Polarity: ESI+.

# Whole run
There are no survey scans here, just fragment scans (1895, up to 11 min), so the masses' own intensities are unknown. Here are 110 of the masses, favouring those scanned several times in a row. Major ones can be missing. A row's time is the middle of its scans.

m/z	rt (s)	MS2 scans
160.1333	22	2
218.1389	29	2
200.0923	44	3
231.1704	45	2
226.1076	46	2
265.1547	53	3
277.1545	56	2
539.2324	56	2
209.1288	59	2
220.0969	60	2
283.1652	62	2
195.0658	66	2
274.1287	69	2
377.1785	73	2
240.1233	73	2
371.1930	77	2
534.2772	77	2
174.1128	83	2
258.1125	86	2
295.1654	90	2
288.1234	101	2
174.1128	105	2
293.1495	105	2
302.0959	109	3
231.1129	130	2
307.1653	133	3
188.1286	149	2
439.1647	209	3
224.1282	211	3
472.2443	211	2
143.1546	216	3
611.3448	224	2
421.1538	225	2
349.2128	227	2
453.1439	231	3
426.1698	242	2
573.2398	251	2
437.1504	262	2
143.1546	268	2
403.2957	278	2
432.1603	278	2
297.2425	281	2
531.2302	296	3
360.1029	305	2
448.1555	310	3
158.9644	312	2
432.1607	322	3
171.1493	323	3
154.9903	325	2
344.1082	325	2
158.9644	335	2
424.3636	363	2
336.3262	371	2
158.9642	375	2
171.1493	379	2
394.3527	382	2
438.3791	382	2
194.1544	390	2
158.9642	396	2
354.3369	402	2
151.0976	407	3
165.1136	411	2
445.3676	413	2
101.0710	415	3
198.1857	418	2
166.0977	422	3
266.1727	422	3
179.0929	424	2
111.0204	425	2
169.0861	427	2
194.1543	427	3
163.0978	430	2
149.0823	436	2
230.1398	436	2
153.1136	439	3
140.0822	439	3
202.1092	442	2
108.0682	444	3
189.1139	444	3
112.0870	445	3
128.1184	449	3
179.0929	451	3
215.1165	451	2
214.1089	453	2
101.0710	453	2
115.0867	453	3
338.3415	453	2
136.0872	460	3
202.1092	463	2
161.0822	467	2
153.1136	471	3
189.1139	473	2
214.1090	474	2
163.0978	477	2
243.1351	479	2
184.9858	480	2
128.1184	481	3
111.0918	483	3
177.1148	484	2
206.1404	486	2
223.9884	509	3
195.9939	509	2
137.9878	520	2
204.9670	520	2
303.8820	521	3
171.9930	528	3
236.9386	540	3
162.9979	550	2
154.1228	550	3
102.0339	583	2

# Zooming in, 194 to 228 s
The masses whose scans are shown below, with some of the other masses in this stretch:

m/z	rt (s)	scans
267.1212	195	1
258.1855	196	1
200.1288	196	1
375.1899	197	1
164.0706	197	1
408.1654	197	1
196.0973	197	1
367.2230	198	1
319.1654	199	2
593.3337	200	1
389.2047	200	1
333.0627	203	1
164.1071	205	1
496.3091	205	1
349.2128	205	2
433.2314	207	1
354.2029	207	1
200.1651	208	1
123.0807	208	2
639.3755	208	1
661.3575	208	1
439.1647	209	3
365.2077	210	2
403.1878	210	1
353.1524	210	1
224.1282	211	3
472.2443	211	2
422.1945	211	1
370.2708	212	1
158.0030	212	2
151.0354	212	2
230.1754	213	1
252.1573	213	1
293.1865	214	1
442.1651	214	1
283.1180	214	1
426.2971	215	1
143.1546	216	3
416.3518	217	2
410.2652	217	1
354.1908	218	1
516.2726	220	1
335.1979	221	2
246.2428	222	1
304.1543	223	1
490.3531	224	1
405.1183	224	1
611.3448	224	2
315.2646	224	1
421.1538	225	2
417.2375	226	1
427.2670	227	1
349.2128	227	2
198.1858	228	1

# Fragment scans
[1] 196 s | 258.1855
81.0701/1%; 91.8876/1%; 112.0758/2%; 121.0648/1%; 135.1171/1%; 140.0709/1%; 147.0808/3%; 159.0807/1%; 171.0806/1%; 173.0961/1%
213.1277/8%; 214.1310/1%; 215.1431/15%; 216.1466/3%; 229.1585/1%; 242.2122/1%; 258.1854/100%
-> Losses from the precursor: C2H7N to 213.1277. Tentatively 3-Methoxymorphinan, COc1ccc2c(c1)C13CCCCC1C(C2)NCC3 (C17H23NO, [M+H]+). Confidence 0.51.
Candidates for C17H23NO [M+H]+, with the chance of each: 3-Methoxymorphinan, COc1ccc2c(c1)C13CCCCC1C(C2)NCC3, p=0.51; COc1ccc2c(c1)C13CCCCC1(CCN3)CC2, p=0.05; Cc1cc(O)cc2c1CC1NCCC23CCCCC13, p=0.04; Cc1c(O)ccc2c1CC1NCCC23CCCCC13, p=0.03; other, p=0.37

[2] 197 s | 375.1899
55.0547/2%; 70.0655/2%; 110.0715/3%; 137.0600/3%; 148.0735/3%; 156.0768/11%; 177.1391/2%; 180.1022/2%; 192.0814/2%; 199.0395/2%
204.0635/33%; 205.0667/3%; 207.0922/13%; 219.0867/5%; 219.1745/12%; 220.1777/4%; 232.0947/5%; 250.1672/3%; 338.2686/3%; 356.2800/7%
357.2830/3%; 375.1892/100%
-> Fragments with one fitting formula: 156.0768 C6H10N3O2+, 137.0600 C8H9O2+, 110.0715 C5H8N3+, 70.0655 C4H8N+, 55.0547 C4H7+.

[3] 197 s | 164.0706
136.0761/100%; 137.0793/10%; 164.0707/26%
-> Losses from the precursor: CO to 136.0761. The ion is C9H10NO2+. A better scan would help confirm this. Confidence 0.97.

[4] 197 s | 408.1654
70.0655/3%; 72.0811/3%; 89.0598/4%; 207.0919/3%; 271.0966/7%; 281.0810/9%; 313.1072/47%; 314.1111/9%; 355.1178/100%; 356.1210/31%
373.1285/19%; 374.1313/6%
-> Losses from the precursor: H2O + NH3 to 373.1285. Assigned product ions: 373.1285 C20H21O7+, 355.1178 C20H19O6+, 313.1072 C18H17O5+. Tentatively COc1cc(CCC(=O)O)cc(-c2cc(CCC(=O)O)cc(OC)c2O)c1O (C20H22O8, [M+NH4]+). Confidence 0.62. Class: Phenylpropanoic acids.
Candidates for C20H22O8 [M+NH4]+, with the chance of each: COc1cc(CCC(=O)O)cc(-c2cc(CCC(=O)O)cc(OC)c2O)c1O, p=0.62; other, p=0.38

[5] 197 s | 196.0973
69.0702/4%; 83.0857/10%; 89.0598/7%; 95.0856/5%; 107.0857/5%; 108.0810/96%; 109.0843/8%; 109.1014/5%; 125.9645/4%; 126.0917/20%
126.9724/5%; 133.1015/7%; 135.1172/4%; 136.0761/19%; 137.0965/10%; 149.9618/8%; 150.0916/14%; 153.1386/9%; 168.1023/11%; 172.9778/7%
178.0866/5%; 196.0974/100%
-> Losses from the precursor: CO to 168.1023, CH2O2 to 150.0916, C2H4O2 to 136.0761. Assigned product ions: 126.0917 C7H12NO+, 108.0810 C7H10N+. Ion formula probably C10H14NO3+. Confidence 0.78.
Candidates for C10H13NO3 [M+H]+, with the chance of each: 3-(5-formyl-2,4-dimethyl-1H-pyrrol-3-yl)propanoic acid, Cc1[nH]c(C=O)c(C)c1CCC(=O)O, p=0.13; other, p=0.87

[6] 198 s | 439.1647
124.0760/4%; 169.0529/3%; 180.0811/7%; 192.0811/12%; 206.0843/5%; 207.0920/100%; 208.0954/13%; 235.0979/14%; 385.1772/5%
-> Tentatively CC(O)CCc1nc(Cl)c(CO)n1Cc1ccc(-c2ccccc2-c2nn[nH]n2)cc1 or a related isomer (C22H23ClN6O2, [M+H]+). Confidence 0.52.
Candidates for C22H23ClN6O2 [M+H]+, with the chance of each: CC(O)CCc1nc(Cl)c(CO)n1Cc1ccc(-c2ccccc2-c2nn[nH]n2)cc1, p=0.41; CCCC(O)c1nc(Cl)c(CO)n1Cc1ccc(-c2ccccc2-c2nn[nH]n2)cc1, p=0.06; other, p=0.53

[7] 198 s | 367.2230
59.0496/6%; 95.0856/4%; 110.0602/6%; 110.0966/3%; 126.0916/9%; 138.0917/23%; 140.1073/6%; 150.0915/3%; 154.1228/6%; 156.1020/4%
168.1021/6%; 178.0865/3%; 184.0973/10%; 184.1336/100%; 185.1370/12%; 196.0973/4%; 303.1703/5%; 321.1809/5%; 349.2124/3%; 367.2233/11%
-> The ion is C19H31N2O5+. A better scan would help confirm this. Confidence 0.94.

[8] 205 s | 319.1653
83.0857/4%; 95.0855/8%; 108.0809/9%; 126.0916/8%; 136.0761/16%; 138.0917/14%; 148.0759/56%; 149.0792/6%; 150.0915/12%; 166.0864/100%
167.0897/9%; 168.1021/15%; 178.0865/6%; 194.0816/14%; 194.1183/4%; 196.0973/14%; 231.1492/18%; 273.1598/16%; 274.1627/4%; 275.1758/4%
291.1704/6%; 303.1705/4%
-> Assigned ions: 273.1598 C16H21N2O2+, 231.1492 C14H19N2O+, 166.0864 C9H12NO2+, 148.0759 C9H10NO+. Ion C17H23N2O4+, likely [M+H]+ of C17H22N2O4; structure open. Confidence 0.93.

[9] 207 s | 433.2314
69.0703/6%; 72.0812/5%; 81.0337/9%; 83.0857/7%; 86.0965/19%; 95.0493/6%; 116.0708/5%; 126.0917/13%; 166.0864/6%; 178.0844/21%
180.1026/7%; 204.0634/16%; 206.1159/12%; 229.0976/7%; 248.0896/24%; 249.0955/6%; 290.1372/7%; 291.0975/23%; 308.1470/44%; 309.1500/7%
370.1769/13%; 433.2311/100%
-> Ion C21H34N2NaO6+, likely [M+Na]+ of C21H34N2O6; structure open. A better scan would help confirm this. Confidence 0.70.

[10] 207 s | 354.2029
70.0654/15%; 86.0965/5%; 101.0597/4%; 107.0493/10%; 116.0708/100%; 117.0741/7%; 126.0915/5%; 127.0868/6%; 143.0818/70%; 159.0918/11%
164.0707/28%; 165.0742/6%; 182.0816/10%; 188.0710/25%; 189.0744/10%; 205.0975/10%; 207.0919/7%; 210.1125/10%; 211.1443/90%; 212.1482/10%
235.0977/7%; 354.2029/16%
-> Fragments with one fitting formula: 159.0918 C10H11N2+, 143.0818 C6H11N2O2+, 116.0708 C5H10NO2+, 107.0493 C7H7O+, 70.0654 C4H8N+. Often a marker: 70.0654 (proline immonium); isomers are possible. Formula candidates: C17H28N3O5+, score 0.18.

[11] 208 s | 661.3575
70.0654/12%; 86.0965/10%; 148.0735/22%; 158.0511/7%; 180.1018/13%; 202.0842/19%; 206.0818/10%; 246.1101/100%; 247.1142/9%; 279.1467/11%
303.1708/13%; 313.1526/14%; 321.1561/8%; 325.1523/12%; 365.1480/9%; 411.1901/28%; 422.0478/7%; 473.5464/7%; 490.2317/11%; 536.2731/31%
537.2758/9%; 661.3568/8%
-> Fragment formulas: 536.2731 C28H39N3NaO6+, 411.1901 C21H28N2NaO5+, 246.1101 C12H17NNaO3+. Ion C35H50N4NaO7+, likely [M+Na]+ of C35H50N4O7; structure open. Confidence 0.74.

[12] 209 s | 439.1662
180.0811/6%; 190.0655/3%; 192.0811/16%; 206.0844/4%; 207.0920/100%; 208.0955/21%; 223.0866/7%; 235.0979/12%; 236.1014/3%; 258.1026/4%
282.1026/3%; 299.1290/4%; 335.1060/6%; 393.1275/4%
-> Assigned ions: 207.0920 C14H11N2+, 192.0811 C14H10N+. The ion is C22H24ClN6O2+. Confidence 0.99.

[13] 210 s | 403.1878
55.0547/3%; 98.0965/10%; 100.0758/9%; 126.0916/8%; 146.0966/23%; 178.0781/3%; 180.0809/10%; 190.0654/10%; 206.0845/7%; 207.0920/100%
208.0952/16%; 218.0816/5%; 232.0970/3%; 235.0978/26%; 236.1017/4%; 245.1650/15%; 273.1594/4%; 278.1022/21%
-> Assigned product ions: 235.0978 C14H11N4+, 207.0920 C14H11N2+, 146.0966 C10H12N+. Tentatively CCCc1nc(C)c(C(=O)O)n1Cc1ccc(-c2ccccc2-c2nn[nH]n2)cc1 or a related isomer (C22H22N6O2, [M+H]+). Confidence 0.50.

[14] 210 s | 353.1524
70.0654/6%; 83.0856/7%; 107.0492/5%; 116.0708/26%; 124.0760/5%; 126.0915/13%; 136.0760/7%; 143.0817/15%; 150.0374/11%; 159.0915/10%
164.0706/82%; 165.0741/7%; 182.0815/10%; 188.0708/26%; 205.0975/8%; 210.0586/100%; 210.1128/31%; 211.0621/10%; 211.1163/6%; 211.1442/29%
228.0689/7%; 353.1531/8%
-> Formula candidates: C17H25N2O4S+, score 0.57. Top candidate: [M+H]+ of C17H24N2O4S. Assuming C17H25N2O4S+: assigned product ions: 211.1442 C11H19N2O2+, 210.1128 C11H16NO3+, 210.0586 C10H12NO2S+, 188.0708 C11H10NO2+, 164.0706 C9H10NO2+, 116.0708 C5H10NO2+.

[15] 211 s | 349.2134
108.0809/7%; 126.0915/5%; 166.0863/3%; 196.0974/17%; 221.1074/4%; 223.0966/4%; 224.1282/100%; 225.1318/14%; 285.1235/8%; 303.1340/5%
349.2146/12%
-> Fragments with one fitting formula: 126.0915 C7H12NO+, 108.0809 C7H10N+.

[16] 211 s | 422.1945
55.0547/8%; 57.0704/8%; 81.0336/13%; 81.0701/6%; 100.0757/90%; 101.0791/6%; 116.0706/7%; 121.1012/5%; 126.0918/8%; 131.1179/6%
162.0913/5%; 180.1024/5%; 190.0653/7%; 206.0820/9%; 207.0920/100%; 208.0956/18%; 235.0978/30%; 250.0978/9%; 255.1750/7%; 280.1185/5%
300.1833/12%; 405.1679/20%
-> Losses from the precursor: NH3 to 405.1679. Fragments with one fitting formula: 126.0918 C7H12NO+, 100.0757 C5H10NO+, 81.0336 C5H5O+, 57.0704 C4H9+, 55.0547 C4H7+.

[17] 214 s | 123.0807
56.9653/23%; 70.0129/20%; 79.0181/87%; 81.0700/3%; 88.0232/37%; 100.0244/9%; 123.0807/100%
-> Ion C8H11O+, likely [M+H]+ of C8H10O; structure open.

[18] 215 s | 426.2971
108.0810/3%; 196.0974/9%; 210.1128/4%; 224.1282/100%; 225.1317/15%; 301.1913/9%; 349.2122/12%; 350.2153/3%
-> Formula candidates: C22H40N3O5+, score 0.17.

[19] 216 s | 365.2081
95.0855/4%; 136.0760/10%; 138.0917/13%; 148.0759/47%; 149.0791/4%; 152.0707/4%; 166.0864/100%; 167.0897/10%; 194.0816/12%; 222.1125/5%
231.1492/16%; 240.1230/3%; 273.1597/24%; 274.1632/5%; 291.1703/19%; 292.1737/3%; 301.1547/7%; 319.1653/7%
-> Fragment formulas: 273.1597 C16H21N2O2+, 166.0864 C9H12NO2+, 148.0759 C9H10NO+. Ion formula probably C19H29N2O5+. Confidence 0.75.

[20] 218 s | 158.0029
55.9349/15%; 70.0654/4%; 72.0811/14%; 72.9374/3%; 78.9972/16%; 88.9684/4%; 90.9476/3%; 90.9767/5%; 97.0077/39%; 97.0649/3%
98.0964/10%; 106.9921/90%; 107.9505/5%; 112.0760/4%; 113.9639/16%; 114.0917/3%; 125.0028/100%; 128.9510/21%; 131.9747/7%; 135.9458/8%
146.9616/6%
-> Unassigned.

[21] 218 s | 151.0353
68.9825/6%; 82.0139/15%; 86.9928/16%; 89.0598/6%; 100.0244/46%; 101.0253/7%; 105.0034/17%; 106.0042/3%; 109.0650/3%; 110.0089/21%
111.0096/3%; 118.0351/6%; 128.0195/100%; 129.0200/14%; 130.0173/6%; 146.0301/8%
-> Reads as magnesium adduct ion (MgC5H7N2O2+). Confidence 0.79.

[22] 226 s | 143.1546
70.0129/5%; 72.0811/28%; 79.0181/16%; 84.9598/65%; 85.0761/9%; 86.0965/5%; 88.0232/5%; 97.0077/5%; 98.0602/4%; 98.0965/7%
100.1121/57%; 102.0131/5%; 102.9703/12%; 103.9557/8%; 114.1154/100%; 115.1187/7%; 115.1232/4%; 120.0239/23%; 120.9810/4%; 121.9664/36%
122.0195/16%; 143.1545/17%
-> Assigned ions: 100.1121 C6H14N+, 98.0965 C6H12N+, 85.0761 C4H9N2+, 72.0811 C4H10N+. Ion C8H19N2+, likely [M+H]+ of C8H18N2; structure open. Confidence 0.74.

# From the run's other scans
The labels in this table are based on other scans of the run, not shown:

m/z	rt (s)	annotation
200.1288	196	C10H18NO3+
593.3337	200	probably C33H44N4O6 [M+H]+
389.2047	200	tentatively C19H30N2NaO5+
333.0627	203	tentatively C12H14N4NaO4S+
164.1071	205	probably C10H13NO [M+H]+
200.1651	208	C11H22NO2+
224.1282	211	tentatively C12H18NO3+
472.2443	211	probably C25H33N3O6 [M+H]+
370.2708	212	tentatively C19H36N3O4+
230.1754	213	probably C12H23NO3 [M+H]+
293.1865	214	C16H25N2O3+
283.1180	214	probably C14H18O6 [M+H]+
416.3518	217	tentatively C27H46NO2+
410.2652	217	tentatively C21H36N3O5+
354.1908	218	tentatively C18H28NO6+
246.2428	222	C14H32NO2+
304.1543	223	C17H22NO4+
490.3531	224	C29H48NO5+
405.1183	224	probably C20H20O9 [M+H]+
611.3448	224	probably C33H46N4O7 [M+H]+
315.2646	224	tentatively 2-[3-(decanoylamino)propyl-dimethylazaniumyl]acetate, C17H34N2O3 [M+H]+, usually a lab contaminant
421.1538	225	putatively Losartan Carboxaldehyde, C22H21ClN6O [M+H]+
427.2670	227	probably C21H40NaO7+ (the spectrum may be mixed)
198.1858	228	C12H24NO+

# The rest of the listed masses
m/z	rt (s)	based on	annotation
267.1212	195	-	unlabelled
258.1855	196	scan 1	tentatively 3-Methoxymorphinan, C17H23NO [M+H]+
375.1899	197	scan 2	unlabelled
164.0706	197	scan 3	probably C9H10NO2+
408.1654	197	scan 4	tentatively COc1cc(CCC(=O)O)cc(-c2cc(CCC(=O)O)cc(OC)c2O)c1O, C20H22O8 [M+NH4]+
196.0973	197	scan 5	tentatively C10H14NO3+
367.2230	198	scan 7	probably C19H31N2O5+
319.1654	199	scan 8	probably C17H22N2O4 [M+H]+
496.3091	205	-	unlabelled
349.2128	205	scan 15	unlabelled
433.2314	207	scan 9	probably C21H34N2O6 [M+Na]+
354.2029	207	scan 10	unlabelled
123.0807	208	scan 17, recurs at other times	probably C8H10O [M+H]+ (perhaps background, or a peak's tail)
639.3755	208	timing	probably [M+H]+ of the molecule that gives 661.3575 (C35H50N4O7)
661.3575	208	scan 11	probably C35H50N4O7 [M+Na]+
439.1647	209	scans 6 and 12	tentatively CC(O)CCc1nc(Cl)c(CO)n1Cc1ccc(-c2ccccc2-c2nn[nH]n2)cc1 or an isomer, C22H23ClN6O2 [M+H]+
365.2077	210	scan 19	tentatively C19H29N2O5+
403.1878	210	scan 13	tentatively CCCc1nc(C)c(C(=O)O)n1Cc1ccc(-c2ccccc2-c2nn[nH]n2)cc1 or an isomer, C22H22N6O2 [M+H]+
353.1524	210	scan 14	unlabelled
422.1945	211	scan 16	unlabelled
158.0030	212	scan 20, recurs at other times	unlabelled (perhaps background, or a peak's tail)
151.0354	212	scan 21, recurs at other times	probably a magnesium adduct ion (perhaps background, or a peak's tail)
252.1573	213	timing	probably [M+Na]+ of the molecule that gives 230.1754 (C12H23NO3)
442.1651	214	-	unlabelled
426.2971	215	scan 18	unlabelled
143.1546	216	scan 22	probably C8H18N2 [M+H]+
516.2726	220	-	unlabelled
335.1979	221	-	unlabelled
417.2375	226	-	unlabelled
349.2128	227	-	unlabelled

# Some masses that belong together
- At 208 s, 2 masses probably come from one molecule, C35H50N4O7: 661.3575 [M+Na]+ and 639.3755 [M+H]+.
- At 213 s, 2 masses probably come from one molecule, C12H23NO3: 230.1754 [M+H]+ and 252.1573 [M+Na]+.